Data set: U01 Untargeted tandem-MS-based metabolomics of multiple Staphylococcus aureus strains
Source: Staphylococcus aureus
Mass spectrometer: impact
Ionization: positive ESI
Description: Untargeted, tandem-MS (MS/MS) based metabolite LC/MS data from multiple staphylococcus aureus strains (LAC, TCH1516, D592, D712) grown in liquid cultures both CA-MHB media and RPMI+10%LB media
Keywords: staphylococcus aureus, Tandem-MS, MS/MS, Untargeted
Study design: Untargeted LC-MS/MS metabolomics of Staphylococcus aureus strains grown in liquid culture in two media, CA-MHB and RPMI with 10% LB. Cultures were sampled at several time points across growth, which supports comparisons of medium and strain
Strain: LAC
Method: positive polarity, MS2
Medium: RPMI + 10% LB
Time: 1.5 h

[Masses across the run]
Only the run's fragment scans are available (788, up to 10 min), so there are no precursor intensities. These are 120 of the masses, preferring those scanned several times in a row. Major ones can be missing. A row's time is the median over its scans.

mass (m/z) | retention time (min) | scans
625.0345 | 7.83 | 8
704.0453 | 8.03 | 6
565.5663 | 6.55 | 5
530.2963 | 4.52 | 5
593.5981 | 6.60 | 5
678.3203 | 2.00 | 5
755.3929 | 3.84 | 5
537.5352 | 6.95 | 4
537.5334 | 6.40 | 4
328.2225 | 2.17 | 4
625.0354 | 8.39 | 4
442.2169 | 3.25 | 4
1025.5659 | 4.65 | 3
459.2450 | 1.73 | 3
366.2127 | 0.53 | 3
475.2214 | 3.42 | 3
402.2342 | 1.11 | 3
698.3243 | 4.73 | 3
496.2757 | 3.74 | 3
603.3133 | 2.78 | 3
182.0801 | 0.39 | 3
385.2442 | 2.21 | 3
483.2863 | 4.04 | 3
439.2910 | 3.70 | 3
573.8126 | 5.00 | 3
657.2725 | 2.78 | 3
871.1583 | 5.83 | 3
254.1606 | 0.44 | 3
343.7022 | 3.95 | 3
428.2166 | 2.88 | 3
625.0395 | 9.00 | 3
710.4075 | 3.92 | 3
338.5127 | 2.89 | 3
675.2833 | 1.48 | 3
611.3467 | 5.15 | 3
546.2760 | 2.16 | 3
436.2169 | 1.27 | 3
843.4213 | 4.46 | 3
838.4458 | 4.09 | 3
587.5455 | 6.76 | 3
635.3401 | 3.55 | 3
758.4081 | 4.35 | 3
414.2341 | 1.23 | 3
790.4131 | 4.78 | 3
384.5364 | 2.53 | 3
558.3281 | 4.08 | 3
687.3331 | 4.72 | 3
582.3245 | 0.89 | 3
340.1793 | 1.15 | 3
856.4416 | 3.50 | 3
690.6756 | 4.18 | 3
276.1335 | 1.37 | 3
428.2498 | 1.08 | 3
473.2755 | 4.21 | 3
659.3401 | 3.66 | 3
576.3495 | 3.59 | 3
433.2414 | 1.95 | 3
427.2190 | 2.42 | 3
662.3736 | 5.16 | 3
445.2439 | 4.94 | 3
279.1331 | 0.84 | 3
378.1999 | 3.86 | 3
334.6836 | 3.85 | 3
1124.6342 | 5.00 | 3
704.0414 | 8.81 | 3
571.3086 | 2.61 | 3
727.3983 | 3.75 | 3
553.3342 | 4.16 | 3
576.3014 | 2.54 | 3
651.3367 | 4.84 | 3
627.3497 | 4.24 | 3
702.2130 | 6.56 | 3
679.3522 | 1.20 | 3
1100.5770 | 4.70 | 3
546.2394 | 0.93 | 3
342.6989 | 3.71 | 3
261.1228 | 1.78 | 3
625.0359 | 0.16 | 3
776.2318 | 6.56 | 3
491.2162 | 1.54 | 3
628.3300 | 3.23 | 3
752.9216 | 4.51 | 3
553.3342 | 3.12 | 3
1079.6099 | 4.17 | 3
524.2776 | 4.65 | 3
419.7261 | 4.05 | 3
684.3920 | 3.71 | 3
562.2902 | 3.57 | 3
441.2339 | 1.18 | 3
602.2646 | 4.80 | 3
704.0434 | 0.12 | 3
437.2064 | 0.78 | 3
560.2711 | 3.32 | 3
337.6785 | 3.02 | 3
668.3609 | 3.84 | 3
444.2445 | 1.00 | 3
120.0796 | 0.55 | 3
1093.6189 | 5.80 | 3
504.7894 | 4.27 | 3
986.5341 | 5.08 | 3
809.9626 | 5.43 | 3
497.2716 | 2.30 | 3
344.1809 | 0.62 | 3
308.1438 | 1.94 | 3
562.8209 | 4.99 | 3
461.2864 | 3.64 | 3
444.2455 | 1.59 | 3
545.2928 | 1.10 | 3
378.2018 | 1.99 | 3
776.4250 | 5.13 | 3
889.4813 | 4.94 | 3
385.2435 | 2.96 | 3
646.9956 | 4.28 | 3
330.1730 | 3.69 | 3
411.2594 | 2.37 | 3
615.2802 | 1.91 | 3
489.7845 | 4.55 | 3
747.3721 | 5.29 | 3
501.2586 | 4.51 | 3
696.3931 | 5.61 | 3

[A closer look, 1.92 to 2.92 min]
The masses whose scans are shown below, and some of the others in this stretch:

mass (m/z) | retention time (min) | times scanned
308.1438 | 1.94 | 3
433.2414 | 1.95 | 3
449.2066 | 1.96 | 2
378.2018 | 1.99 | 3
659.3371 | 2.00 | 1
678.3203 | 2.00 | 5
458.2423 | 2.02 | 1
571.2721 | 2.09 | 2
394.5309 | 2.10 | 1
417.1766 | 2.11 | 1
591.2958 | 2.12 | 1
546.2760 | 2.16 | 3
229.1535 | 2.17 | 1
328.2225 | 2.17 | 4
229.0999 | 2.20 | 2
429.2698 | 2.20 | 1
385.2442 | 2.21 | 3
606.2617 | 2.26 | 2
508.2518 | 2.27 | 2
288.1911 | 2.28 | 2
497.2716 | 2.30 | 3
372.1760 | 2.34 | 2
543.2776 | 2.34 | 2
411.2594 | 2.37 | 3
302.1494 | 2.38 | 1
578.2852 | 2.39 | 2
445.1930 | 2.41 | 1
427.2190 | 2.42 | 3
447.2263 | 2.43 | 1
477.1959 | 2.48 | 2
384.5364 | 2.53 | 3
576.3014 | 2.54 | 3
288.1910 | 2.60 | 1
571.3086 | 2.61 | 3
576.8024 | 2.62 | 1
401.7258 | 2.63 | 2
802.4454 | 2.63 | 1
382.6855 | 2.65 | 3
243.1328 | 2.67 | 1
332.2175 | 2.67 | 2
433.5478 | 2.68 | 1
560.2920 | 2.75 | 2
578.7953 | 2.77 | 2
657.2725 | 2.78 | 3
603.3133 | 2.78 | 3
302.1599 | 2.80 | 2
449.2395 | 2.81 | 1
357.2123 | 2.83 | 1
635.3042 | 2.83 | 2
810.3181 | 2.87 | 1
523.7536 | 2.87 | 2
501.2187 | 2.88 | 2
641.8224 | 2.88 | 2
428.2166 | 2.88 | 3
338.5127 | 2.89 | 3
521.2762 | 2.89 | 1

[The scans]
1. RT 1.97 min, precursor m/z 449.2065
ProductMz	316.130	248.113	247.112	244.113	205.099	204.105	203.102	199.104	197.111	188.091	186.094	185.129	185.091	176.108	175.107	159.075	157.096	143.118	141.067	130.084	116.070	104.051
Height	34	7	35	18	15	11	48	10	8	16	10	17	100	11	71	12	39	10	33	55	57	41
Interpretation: Tentatively CSCCC(NC(=O)C(NC(=O)C(N)C(C)O)C(C)O)C(=O)N1CCCC1C(=O)O or a related isomer (C18H32N4O7S, [M+H]+). Class: Carboxylic acids and derivatives.
Peaks:
  316.130 C13H22N3O4S+
  203.102 C8H15N2O4+
  199.104 C4H15N4O5+
  188.091 C8H14NO4+
  185.129 C9H17N2O2+
  185.091 C8H13N2O3+
  175.107 C7H15N2O3+
  159.075 C6H11N2O3+
  157.096 C7H13N2O2+
  143.118 C7H15N2O+
  116.070 C5H10NO2+
  104.051 C4H10NS+

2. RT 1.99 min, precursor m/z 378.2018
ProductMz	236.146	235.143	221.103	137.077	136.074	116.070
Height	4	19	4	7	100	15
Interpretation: [M+H]+ of C19H27N3O5; probably Tyr-Val-Pro, CC(C)C(NC(=O)C(N)Cc1ccc(O)cc1)C(=O)N1CCCC1C(=O)O or a near isomer. Class: Carboxylic acids and derivatives.
Peaks:
  235.143 C13H19N2O2+
  136.074 C8H10NO+
  116.070 C5H10NO2+

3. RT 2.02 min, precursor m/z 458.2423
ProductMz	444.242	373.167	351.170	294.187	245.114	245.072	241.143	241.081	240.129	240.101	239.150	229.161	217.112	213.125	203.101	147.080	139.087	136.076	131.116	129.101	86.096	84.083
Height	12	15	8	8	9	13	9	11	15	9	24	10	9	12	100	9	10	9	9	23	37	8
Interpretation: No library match. No confident formula. By mass alone: 139.087 C7H11N2O+, 136.076 C8H10NO+, 86.096 C5H12N+.

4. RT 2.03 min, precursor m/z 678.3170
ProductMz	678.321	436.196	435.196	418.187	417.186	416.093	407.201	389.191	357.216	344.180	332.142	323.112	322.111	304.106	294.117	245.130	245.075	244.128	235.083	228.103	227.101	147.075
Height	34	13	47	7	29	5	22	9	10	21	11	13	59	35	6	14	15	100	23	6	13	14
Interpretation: Tentative composition C29H44N9O10+.
Peaks:
  678.321 C29H44N9O10+ (precursor)
  147.075 C5H11N2O3+

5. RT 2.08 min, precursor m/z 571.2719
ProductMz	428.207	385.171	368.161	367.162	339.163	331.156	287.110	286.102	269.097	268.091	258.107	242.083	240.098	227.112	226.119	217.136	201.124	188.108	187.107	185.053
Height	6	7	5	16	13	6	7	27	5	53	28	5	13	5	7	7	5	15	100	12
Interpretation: Ion C24H39N6O10+, likely [M+H]+ of C24H38N6O10; structure open.
Peaks:
  286.102 C11H16N3O6+
  268.091 C11H14N3O5+
  258.107 C10H16N3O5+
  240.098 C10H14N3O4+
  226.119 C10H16N3O3+
  201.124 C9H17N2O3+
  188.108 C12H14NO+
  187.107 C8H15N2O3+

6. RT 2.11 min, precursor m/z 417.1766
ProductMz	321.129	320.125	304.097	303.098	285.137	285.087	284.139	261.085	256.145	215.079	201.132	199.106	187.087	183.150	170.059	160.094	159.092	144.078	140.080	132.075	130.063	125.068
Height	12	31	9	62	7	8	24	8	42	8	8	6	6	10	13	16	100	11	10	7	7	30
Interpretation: [M+H]+ of C20H24N4O6; probably O=C(O)CC(NC(=O)C(Cc1c[nH]c2ccccc12)NC(=O)C1CCCN1)C(=O)O or a near isomer.
Peaks:
  304.097 C19H14NO3+
  303.098 C15H15N2O5+
  285.087 C15H13N2O4+
  284.139 C16H18N3O2+
  261.085 C13H13N2O4+
  215.079 C12H11N2O2+
  199.106 C9H15N2O3+
  187.087 C11H11N2O+
  183.150 C10H19N2O+
  170.059 C11H8NO+
  159.092 C10H11N2+
  140.080 C6H10N3O+
  132.075 C4H10N3O2+
  130.063 C9H8N+

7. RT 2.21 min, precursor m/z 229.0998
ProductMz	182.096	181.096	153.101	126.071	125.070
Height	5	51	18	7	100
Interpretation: Tentatively cyclo(methionylpropyl), CSCCC1NC(=O)C2CCCN2C1=O or a related isomer (C10H16N2O2S, [M+H]+).
Peaks:
  181.096 C9H13N2O2+
  153.101 C8H13N2O+
  125.070 C6H9N2O+

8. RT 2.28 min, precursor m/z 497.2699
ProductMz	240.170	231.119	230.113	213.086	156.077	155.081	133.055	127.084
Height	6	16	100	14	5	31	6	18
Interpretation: Tentatively CCC(C)C(NC(=O)C1CCCN1C(=O)CN)C(=O)N1CCCC1C(=O)NC(CC(N)=O)C(=O)O or a related isomer (C22H36N6O7, [M+H]+). Class: Polypeptides.
Peaks:
  240.170 C12H22N3O2+
  230.113 C9H16N3O4+
  156.077 C6H10N3O2+
  155.081 C7H11N2O2+

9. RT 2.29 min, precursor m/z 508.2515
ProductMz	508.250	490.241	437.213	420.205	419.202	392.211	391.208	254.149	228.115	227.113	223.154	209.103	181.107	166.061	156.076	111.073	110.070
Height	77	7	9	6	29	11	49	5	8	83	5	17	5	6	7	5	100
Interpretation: Ion C22H34N7O7+, likely [M+H]+ of C22H33N7O7; structure open. Class: Polypeptides.
Peaks:
  508.250 C22H34N7O7+ (precursor)
  490.241 C22H32N7O6+
  437.213 C19H29N6O6+
  419.202 C19H27N6O5+
  391.208 C18H27N6O4+
  254.149 C12H20N3O3+
  209.103 C9H13N4O2+
  166.061 C7H8N3O2+
  156.076 C6H10N3O2+
  110.070 C5H8N3+
Structure candidates for C22H33N7O7 [M+H]+, most likely first:
  CC(C)CC(NC(=O)CNC(=O)C1CCC(=O)N1)C(=O)NC(Cc1cnc[nH]1)C(=O)NC(C)C(=O)O (in silico) (0.12)
  CCC(C)C(NC(=O)CNC(=O)C1CCC(=O)N1)C(=O)NC(Cc1cnc[nH]1)C(=O)NC(C)C(=O)O (in silico) (0.07)
  none of these (0.81)

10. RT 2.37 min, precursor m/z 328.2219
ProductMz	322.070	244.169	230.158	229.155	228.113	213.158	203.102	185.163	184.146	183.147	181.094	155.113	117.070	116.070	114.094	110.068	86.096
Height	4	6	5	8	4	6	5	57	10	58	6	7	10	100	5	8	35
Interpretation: Ion C16H30N3O4+, likely [M+H]+ of C16H29N3O4; structure open.
Peaks:
  229.155 C11H21N2O3+
  213.158 C11H21N2O2+
  203.102 C8H15N2O4+
  185.163 C10H21N2O+
  183.147 C10H19N2O+
  116.070 C5H10NO2+
  86.096 C5H12N+
Structure candidates for C16H29N3O4 [M+H]+, most likely first:
  Val-Leu-Pro, CC(C)CC(NC(=O)C(N)C(C)C)C(=O)N1CCCC1C(=O)O (0.29)
  Val-Ile-Pro, CCC(C)C(NC(=O)C(N)C(C)C)C(=O)N1CCCC1C(=O)O (0.15)
  Ile-Val-Pro, CCC(C)C(N)C(=O)NC(C(=O)N1CCCC1C(=O)O)C(C)C (0.03)
  Leu-Val-Pro, CC(C)CC(N)C(=O)NC(C(=O)N1CCCC1C(=O)O)C(C)C (0.03)
  none of these (0.50)

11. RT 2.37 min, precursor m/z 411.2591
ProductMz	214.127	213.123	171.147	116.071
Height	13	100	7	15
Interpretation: [M+H]+ of C20H34N4O5; probably CC(C)C(N)C(=O)NC(C(=O)N1CCCC1C(=O)N1CCCC1C(=O)O)C(C)C or a near isomer.
Peaks:
  213.123 C10H17N2O3+
  171.147 C9H19N2O+
  116.071 C5H10NO2+

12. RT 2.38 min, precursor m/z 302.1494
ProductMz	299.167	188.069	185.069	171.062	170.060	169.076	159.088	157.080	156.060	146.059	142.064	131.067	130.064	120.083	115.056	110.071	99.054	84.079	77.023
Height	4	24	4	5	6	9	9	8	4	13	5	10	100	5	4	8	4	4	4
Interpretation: Tentative composition C16H20N3O3+. Class: Carboxylic acids and derivatives.
Peaks:
  188.069 C11H10NO2+
  185.069 C11H9N2O+
  170.060 C11H8NO+
  169.076 C11H9N2+
  146.059 C9H8NO+
  142.064 C10H8N+
  130.064 C9H8N+
  110.071 C5H8N3+
  99.054 C4H7N2O+
  84.079 C5H10N+
  77.023 C2H5O3+
Structure candidates for C16H19N3O3 [M+H]+, most likely first:
  prolyltryptophan, O=C(O)C(Cc1c[nH]c2ccccc12)NC(=O)C1CCCN1 (0.10)
  none of these (0.90)

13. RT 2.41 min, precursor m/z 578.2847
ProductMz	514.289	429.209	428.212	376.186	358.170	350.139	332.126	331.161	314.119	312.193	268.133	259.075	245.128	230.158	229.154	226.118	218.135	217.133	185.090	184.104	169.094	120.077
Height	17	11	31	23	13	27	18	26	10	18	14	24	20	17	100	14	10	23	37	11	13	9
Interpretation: Ion C24H44N5O9S+, likely [M+H]+ of C24H43N5O9S; structure open. A better scan would help confirm this.
Peaks:
  358.170 C14H24N5O6+
  332.126 C13H22N3O5S+
  245.128 C14H17N2O2+
  229.154 C11H21N2O3+
  226.118 C10H16N3O3+
  217.133 C13H17N2O+
  120.077 C3H10N3O2+

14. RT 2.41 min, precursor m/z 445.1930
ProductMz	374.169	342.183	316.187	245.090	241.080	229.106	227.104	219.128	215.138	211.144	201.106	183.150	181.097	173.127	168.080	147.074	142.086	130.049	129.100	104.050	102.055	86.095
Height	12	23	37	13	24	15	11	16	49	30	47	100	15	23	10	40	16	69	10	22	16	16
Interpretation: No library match. No confident formula. By mass alone: 147.074 C5H11N2O3+, 102.055 C4H8NO2+, 86.095 C5H12N+.

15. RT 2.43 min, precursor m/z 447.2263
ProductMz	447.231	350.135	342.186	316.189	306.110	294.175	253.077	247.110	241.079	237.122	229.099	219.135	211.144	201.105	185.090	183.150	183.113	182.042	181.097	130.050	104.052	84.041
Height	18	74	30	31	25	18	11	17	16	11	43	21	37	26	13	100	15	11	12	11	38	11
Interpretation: Ion C19H35N4O6S+, likely [M+H]+ of C19H34N4O6S; structure open.
Peaks:
  350.135 C13H24N3O6S+
  306.110 C11H20N3O5S+
  247.110 C10H19N2O3S+
  237.122 C12H17N2O3+
  219.135 C9H19N2O4+
  211.144 C11H19N2O2+
  201.105 C9H17N2OS+
  185.090 C8H13N2O3+
  183.150 C10H19N2O+
  183.113 C9H15N2O2+
  181.097 C9H13N2O2+
  130.050 C5H8NO3+
  104.052 C4H10NS+

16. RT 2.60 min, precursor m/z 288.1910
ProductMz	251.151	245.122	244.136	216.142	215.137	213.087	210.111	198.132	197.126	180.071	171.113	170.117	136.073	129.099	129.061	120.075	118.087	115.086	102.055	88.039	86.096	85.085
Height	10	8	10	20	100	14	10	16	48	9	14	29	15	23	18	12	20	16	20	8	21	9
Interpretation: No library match. Tentative formulas, best first: C13H26N3O4+, score 0.21. Neutral losses: C3H9NO2 to 197.126. By mass alone: 118.087 C5H12NO2+, 115.086 C5H11N2O+, 102.055 C4H8NO2+, 88.039 C3H6NO2+, 86.096 C5H12N+.

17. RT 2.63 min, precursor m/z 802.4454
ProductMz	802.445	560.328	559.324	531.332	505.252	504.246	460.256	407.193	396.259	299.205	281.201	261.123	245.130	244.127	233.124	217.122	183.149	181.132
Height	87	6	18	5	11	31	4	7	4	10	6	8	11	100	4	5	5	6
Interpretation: Tentatively CC(NC(=O)C(N)CCCCN)C(=O)NC(C(=O)N1CCCC1C(=O)NC(Cc1ccc(O)cc1)C(=O)N1CCCC1C(=O)NC(CCC(N)=O)C(=O)O)C(C)C or a related isomer (C38H59N9O10, [M+H]+). Class: Carboxylic acids and derivatives.
Peaks:
  802.445 C38H60N9O10+ (precursor)
  299.205 C14H27N4O3+
  261.123 C14H17N2O3+
  217.122 C14H17O2+
  183.149 C10H19N2O+
  181.132 C10H17N2O+

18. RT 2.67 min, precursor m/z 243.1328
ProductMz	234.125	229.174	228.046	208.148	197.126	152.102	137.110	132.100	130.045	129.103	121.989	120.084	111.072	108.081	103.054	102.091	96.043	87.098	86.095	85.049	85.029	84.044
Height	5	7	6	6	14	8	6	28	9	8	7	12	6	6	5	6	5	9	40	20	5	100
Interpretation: Ion C11H19N2O4+, likely [M+H]+ of C11H18N2O4; structure open. Class: Carboxylic acids and derivatives. A better scan would help confirm this.
Peaks:
  197.126 C10H17N2O2+
  132.100 C6H14NO2+
  108.081 C7H10N+
  103.054 C8H7+
  102.091 C5H12NO+
  96.043 C5H6NO+
  86.095 C5H12N+
  85.029 C4H5O2+
  84.044 C4H6NO+
Structure candidates for C11H18N2O4 [M+H]+, most likely first:
  Pyroglutamylleucine, CC(C)CC(NC(=O)C1CCC(=O)N1)C(=O)O (0.15)
  none of these (0.85)

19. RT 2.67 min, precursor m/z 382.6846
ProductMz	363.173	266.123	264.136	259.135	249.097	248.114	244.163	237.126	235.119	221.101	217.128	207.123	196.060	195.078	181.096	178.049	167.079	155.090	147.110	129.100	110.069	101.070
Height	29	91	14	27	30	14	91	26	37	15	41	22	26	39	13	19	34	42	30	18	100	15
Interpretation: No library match. No confident formula. By mass alone: 101.070 C4H9N2O+.

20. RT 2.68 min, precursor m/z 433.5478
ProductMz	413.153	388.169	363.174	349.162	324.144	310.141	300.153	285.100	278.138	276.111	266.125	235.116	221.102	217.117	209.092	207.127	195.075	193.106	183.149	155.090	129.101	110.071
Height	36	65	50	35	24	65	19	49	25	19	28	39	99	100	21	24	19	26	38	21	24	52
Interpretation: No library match. No confident formula.

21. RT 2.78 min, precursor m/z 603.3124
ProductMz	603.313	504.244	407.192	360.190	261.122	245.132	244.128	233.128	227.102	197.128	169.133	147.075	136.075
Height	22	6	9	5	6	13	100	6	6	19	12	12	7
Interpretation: [M+H]+ of C29H42N6O8; probably CC(C)C(N)C(=O)N1CCCC1C(=O)NC(Cc1ccc(O)cc1)C(=O)N1CCCC1C(=O)NC(CCC(N)=O)C(=O)O or a near isomer.
Peaks:
  603.313 C29H43N6O8+ (precursor)
  504.244 C24H34N5O7+
  360.190 C19H26N3O4+
  261.122 C14H17N2O3+
  244.128 C10H18N3O4+
  233.128 C13H17N2O2+
  197.128 C10H17N2O2+
  169.133 C9H17N2O+
  147.075 C5H11N2O3+
  136.075 C8H10NO+

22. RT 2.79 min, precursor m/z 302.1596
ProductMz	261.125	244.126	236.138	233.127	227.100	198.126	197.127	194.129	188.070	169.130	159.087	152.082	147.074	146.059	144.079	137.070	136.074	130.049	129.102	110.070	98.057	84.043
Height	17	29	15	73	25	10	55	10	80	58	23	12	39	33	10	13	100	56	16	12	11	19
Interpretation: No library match. No confident formula. By mass alone: 130.049 C5H8NO3+.

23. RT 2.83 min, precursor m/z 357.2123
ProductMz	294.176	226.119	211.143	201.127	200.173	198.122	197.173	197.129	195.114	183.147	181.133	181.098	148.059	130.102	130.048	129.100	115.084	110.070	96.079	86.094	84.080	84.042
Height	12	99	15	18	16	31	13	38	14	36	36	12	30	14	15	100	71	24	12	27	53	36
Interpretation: Tentative composition C16H29N4O5+.
Peaks:
  211.143 C11H19N2O2+
  201.127 C14H17O+
  200.173 C10H22N3O+
  198.122 C9H16N3O2+
  197.129 C10H17N2O2+
  183.147 C10H19N2O+
  181.133 C10H17N2O+
  148.059 C5H10NO4+
  130.048 C5H8NO3+
  110.070 C5H8N3+
  96.079 C6H10N+
  84.080 C5H10N+

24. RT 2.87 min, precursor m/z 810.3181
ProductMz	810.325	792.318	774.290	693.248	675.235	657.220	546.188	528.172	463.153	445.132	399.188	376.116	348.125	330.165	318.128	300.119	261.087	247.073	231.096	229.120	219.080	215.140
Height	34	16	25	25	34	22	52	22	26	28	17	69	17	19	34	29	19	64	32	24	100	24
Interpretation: Tentative composition C31H52N7O16S+.
Peaks:
  774.290 C31H48N7O14S+
Structure candidates for C31H51N7O16S [M+H]+, most likely first:
  CSCCC(NC(=O)C(N)CC(=O)O)C(=O)NC(CCC(=O)O)C(=O)NC(CO)C(=O)NC(C(=O)NC(CCC(=O)O)C(=O)NC(C(=O)O)C(C)C)C(C)O (in silico) (0.12)
  none of these (0.88)

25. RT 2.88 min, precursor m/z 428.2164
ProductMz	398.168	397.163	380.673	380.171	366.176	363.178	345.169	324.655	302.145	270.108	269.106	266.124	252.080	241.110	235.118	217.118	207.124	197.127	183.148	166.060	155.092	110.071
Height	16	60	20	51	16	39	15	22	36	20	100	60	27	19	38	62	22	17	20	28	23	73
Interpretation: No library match. No confident formula.

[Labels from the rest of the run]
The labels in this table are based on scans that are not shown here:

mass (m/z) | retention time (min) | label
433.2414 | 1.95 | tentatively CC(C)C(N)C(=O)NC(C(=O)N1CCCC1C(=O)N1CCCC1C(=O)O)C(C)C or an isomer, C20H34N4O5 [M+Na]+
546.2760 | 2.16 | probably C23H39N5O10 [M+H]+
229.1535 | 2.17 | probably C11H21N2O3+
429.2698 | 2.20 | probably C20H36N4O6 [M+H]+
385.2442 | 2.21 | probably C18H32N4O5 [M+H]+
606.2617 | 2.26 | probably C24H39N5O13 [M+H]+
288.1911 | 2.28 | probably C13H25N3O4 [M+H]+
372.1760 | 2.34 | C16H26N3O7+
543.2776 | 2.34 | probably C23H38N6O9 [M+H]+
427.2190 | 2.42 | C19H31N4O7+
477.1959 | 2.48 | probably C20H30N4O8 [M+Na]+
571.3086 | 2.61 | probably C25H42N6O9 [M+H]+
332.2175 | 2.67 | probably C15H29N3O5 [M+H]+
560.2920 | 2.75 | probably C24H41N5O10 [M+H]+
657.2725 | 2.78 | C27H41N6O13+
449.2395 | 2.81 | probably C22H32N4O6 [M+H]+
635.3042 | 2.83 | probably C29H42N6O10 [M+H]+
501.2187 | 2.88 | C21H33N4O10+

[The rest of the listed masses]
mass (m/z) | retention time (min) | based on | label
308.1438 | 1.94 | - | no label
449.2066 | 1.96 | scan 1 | tentatively CSCCC(NC(=O)C(NC(=O)C(N)C(C)O)C(C)O)C(=O)N1CCCC1C(=O)O or an isomer, C18H32N4O7S [M+H]+
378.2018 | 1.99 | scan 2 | likely Tyr-Val-Pro or an isomer, C19H27N3O5 [M+H]+
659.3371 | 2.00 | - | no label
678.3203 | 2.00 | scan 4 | tentatively C29H44N9O10+
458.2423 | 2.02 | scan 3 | no label
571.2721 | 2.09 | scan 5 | probably C24H38N6O10 [M+H]+
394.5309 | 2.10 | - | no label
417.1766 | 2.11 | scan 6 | likely O=C(O)CC(NC(=O)C(Cc1c[nH]c2ccccc12)NC(=O)C1CCCN1)C(=O)O or an isomer, C20H24N4O6 [M+H]+
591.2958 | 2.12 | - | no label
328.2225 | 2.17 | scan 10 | probably C16H29N3O4 [M+H]+
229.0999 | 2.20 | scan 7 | tentatively cyclo(methionylpropyl) or an isomer, C10H16N2O2S [M+H]+
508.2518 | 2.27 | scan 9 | probably C22H33N7O7 [M+H]+
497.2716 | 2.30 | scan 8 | tentatively CCC(C)C(NC(=O)C1CCCN1C(=O)CN)C(=O)N1CCCC1C(=O)NC(CC(N)=O)C(=O)O or an isomer, C22H36N6O7 [M+H]+
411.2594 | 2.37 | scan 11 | likely CC(C)C(N)C(=O)NC(C(=O)N1CCCC1C(=O)N1CCCC1C(=O)O)C(C)C or an isomer, C20H34N4O5 [M+H]+
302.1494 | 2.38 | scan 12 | tentatively C16H20N3O3+
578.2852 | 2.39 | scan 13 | probably C24H43N5O9S [M+H]+
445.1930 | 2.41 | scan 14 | no label
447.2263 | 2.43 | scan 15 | probably C19H34N4O6S [M+H]+
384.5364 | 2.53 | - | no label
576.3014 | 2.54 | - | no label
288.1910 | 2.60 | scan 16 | no label
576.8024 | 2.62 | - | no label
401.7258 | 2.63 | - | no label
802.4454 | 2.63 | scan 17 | tentatively CC(NC(=O)C(N)CCCCN)C(=O)NC(C(=O)N1CCCC1C(=O)NC(Cc1ccc(O)cc1)C(=O)N1CCCC1C(=O)NC(CCC(N)=O)C(=O)O)C(C)C or an isomer, C38H59N9O10 [M+H]+
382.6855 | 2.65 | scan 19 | no label
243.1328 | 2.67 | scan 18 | probably C11H18N2O4 [M+H]+
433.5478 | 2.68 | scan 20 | no label
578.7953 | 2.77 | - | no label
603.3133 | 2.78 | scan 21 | likely CC(C)C(N)C(=O)N1CCCC1C(=O)NC(Cc1ccc(O)cc1)C(=O)N1CCCC1C(=O)NC(CCC(N)=O)C(=O)O or an isomer, C29H42N6O8 [M+H]+
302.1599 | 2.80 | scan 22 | no label
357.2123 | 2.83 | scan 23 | tentatively C16H29N4O5+
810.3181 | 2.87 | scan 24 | tentatively C31H52N7O16S+
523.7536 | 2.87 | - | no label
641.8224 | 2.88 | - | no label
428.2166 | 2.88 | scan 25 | no label
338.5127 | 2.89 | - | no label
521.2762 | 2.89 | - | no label